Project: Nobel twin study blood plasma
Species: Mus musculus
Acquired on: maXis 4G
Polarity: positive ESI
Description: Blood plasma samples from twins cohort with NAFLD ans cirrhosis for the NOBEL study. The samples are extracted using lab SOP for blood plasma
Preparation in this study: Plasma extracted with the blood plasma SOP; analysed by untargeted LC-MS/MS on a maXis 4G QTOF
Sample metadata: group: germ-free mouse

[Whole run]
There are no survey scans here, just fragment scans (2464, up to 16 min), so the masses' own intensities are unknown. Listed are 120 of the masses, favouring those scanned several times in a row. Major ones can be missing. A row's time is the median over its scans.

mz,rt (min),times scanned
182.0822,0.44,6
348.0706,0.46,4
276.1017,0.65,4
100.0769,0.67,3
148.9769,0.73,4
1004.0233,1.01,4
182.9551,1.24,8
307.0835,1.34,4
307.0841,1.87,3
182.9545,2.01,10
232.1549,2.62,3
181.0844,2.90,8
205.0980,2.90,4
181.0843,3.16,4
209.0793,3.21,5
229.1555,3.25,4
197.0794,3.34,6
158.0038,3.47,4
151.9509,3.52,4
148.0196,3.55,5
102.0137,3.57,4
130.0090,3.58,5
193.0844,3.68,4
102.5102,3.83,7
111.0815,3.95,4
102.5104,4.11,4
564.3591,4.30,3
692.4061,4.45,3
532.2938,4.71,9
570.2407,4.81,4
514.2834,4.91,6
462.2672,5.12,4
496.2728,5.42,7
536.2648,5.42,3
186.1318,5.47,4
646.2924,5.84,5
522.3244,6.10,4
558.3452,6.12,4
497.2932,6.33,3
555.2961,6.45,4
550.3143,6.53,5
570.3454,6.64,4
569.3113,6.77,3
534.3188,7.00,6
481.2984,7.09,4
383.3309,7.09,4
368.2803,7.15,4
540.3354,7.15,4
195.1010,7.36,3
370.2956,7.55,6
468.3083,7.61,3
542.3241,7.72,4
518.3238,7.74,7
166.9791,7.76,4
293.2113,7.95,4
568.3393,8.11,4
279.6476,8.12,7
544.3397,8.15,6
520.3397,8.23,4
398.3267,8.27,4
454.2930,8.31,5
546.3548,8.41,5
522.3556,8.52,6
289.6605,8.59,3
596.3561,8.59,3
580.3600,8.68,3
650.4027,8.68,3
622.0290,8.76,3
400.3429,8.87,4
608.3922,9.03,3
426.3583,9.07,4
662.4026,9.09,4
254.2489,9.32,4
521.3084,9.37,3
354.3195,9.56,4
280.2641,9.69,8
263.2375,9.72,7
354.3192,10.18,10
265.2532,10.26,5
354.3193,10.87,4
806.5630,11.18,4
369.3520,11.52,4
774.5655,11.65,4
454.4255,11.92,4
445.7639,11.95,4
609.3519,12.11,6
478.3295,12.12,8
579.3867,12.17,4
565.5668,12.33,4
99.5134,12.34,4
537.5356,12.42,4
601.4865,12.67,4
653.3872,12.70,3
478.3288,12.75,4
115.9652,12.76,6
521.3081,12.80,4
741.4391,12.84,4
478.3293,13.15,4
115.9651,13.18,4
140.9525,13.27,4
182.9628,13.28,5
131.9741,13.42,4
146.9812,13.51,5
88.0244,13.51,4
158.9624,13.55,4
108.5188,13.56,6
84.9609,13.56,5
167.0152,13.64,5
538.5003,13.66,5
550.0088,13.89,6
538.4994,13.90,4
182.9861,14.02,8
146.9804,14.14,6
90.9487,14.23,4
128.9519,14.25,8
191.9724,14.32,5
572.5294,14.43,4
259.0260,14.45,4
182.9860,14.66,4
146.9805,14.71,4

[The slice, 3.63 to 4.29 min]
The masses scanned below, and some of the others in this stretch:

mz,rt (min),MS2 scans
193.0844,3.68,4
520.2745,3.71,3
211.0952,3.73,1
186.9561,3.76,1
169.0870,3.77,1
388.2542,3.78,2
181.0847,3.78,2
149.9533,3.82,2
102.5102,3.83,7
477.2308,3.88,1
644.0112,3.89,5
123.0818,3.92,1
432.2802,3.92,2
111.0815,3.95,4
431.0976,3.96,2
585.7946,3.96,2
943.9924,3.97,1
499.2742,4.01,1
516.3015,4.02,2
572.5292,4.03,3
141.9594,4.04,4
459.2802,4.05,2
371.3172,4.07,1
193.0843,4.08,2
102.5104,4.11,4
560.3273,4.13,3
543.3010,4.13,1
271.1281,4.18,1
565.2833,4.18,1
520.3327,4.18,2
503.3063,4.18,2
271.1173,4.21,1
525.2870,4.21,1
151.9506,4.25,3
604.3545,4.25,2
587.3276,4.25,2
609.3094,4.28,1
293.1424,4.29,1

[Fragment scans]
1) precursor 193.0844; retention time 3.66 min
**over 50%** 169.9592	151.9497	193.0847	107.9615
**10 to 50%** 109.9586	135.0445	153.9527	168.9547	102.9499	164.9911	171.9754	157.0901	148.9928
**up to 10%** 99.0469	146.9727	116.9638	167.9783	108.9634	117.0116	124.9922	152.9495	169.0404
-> Reads as inorganic or metal-containing ion. A better scan would help confirm this.

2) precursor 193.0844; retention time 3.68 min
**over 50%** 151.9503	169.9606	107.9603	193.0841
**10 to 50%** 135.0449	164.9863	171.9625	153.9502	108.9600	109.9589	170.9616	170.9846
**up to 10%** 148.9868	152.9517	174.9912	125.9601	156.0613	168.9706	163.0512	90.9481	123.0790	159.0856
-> Reads as inorganic or metal-containing ion.

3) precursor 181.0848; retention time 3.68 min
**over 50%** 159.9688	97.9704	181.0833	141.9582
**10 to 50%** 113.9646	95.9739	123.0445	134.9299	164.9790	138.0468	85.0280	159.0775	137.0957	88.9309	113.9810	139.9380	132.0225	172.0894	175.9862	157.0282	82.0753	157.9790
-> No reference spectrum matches. No confident formula. Losses from the precursor: CO2 to 137.0957.

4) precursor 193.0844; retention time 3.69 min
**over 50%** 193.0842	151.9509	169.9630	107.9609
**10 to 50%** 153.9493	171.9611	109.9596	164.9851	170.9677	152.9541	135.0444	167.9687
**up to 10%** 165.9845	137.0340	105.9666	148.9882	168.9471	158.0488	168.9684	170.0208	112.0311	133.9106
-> Reads as inorganic or metal-containing ion.

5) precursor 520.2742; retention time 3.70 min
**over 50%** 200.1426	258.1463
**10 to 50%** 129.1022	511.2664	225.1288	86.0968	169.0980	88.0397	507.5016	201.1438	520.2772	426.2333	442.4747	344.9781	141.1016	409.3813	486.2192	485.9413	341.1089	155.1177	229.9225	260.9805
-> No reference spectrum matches. No confident formula.

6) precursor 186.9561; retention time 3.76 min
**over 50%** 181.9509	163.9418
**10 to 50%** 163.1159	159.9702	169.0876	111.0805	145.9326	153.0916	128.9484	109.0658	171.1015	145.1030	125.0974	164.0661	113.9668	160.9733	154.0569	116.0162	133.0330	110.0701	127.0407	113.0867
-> Reads as inorganic or metal-containing ion. A better scan would help confirm this.

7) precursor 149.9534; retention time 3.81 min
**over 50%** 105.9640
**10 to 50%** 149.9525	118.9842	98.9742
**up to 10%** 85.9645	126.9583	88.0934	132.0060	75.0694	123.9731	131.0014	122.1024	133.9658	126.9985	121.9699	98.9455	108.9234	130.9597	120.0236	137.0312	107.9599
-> Reads as inorganic or metal-containing ion.

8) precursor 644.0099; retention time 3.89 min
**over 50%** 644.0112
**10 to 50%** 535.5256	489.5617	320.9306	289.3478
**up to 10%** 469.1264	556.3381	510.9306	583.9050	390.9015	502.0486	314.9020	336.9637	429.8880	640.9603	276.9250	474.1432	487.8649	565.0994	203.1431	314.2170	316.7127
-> Reads as inorganic or metal-containing ion.

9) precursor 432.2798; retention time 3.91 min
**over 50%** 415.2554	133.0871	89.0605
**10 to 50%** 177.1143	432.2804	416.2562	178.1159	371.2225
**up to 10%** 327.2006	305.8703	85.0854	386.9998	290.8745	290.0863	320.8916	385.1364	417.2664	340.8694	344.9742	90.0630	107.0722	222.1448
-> Tentatively Nonaethylene glycol, OCCOCCOCCOCCOCCOCCOCCOCCOCCO (C18H38O10, [M+NH4]+). This ion alone may not settle the call.

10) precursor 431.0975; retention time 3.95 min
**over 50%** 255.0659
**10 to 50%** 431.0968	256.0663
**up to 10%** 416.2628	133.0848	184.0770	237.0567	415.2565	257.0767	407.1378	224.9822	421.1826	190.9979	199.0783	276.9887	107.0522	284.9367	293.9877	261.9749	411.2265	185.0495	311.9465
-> Ion formula C21H19O10+; adduct and structure open. A better scan would help confirm this.

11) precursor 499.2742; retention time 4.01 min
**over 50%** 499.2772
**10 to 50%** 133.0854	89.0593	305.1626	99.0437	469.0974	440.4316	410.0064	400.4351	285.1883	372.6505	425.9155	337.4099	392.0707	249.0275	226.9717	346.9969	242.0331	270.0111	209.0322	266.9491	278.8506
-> Best ion formula, uncertain: C22H43O12+. A better scan would help confirm this. Much of the strong signal is not assigned to this ion.

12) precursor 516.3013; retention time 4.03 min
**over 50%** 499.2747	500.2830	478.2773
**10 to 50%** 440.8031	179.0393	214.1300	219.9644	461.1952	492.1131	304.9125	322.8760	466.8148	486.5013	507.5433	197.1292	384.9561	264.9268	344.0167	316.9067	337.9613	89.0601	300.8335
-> Best ion formula, uncertain: C26H46NO7S+. A better scan would help confirm this. Much of the strong signal is not assigned to this ion.

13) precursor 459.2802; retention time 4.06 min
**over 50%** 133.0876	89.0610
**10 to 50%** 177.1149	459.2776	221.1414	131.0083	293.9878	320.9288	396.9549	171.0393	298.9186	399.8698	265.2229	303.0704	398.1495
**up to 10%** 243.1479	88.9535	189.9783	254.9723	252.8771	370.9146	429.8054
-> [M+H]+ of C20H42O11, probably decaethylene glycol, OCCOCCOCCOCCOCCOCCOCCOCCOCCOCCO.

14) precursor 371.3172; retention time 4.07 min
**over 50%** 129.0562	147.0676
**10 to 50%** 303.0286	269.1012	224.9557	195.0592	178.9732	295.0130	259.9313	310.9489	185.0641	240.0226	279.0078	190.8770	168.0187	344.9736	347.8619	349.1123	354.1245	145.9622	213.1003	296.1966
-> Best ion formula, uncertain: C22H43O4+. A better scan would help confirm this. Much of the strong signal is not assigned to this ion.

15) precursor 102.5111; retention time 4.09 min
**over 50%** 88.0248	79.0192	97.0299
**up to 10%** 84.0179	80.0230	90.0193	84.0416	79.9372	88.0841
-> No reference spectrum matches. No confident formula.

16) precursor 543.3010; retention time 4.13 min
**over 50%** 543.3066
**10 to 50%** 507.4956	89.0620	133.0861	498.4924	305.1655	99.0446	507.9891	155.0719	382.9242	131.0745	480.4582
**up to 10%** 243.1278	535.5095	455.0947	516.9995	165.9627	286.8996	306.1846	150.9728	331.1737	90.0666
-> Best ion formula, uncertain: C24H47O13+. A better scan would help confirm this.

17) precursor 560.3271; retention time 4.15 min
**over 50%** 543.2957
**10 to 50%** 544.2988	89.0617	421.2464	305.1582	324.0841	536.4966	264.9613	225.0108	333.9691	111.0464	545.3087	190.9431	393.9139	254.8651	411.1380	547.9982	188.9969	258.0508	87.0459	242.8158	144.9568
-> Ion formula C24H50NO13+; adduct and structure open. A better scan would help confirm this. Much of the strong signal is not assigned to this ion.

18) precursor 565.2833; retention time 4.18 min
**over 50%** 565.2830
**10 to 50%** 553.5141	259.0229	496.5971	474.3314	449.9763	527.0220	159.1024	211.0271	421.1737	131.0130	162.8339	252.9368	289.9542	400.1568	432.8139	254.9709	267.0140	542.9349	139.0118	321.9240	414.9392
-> Best ion formula, uncertain: C24H46NaO13+. This ion alone may not settle the call. Much of the strong signal is not assigned to this ion.

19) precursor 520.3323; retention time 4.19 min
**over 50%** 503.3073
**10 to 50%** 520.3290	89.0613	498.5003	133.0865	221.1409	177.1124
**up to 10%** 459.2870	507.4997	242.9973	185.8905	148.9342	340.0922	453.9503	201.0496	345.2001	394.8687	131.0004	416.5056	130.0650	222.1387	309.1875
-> [M+NH4]+ of C22H46O12, probably undecaethylene glycol, OCCOCCOCCOCCOCCOCCOCCOCCOCCOCCOCCO.
Candidates for C22H46O12 [M+NH4]+, with the chance of each:
83% undecaethylene glycol, OCCOCCOCCOCCOCCOCCOCCOCCOCCOCCOCCO
17% something else

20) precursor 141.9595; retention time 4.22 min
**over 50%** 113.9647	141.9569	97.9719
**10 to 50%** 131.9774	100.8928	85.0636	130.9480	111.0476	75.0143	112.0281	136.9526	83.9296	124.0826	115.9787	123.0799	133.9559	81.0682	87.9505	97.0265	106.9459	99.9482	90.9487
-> Reads as inorganic or metal-containing ion.

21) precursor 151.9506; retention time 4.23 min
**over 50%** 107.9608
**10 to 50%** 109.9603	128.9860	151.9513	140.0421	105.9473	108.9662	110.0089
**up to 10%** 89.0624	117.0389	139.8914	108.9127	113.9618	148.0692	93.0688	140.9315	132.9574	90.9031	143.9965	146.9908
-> Reads as inorganic or metal-containing ion.

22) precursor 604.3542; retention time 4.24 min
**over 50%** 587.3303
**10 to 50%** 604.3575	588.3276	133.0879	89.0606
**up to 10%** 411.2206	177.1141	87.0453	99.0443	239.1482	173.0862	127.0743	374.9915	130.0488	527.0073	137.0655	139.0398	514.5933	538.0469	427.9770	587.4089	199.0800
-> Ion formula C26H54NO14+; adduct and structure open. A better scan would help confirm this.

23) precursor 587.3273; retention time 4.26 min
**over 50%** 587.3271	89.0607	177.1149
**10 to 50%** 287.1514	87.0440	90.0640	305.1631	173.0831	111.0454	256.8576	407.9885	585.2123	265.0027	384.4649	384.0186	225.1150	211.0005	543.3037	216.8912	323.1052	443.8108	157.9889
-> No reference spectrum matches. No confident formula.

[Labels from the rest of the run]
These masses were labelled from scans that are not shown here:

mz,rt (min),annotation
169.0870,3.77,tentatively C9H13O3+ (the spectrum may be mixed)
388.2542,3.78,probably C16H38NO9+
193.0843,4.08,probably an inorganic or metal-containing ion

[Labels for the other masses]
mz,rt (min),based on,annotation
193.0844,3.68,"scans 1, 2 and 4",probably an inorganic or metal-containing ion
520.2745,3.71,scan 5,unlabelled
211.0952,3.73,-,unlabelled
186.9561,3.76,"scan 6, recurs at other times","probably an inorganic or metal-containing ion (perhaps background, or a peak's tail)"
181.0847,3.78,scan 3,unlabelled
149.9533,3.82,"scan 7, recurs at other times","probably an inorganic or metal-containing ion (perhaps background, or a peak's tail)"
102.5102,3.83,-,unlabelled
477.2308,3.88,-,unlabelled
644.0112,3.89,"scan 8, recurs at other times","probably an inorganic or metal-containing ion (perhaps background, or a peak's tail)"
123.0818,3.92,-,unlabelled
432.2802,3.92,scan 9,"tentatively Nonaethylene glycol, C18H38O10 [M+NH4]+, usually a lab contaminant"
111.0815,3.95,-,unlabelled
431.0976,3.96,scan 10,probably C21H19O10+
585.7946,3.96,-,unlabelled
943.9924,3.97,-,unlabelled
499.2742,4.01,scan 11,"tentatively C22H43O12+ (the spectrum may be mixed), in a PEG-type series, so probably a contaminant"
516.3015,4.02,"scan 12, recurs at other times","tentatively C26H46NO7S+ (the spectrum may be mixed) (perhaps background, or a peak's tail)"
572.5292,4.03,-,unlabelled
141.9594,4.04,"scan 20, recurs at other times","probably an inorganic or metal-containing ion (perhaps background, or a peak's tail)"
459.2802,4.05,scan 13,"likely decaethylene glycol, C20H42O11 [M+H]+, usually a lab contaminant"
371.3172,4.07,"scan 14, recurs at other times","tentatively C22H43O4+ (the spectrum may be mixed) (perhaps background, or a peak's tail)"
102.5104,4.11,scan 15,unlabelled
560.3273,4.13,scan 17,"probably C24H50NO13+ (the spectrum may be mixed), in a PEG-type series, so probably a contaminant"
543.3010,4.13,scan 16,"tentatively C24H47O13+, in a PEG-type series, so probably a contaminant"
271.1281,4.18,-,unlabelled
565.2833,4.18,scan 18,tentatively C24H46NaO13+ (the spectrum may be mixed)
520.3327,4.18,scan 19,"likely undecaethylene glycol, C22H46O12 [M+NH4]+, usually a lab contaminant"
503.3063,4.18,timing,"probably [M+H]+ of the molecule that gives 520.3327 (likely undecaethylene glycol), usually a lab contaminant"
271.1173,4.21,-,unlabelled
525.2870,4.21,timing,"probably [M+Na]+ of the molecule that gives 520.3327 (likely undecaethylene glycol), usually a lab contaminant"
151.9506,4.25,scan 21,probably an inorganic or metal-containing ion
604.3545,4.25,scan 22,"probably C26H54NO14+, in a PEG-type series, so probably a contaminant"
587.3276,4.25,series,"probably a PEG-type polymer or detergent, in a series 44.026 Da apart in neutral mass"
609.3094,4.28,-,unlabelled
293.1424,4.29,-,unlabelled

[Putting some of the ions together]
- At 4.18 min, 3 masses probably come from one molecule, likely undecaethylene glycol (C22H46O12), usually a lab contaminant: 520.3327 [M+NH4]+, 503.3063 [M+H]+ and 525.2870 [M+Na]+.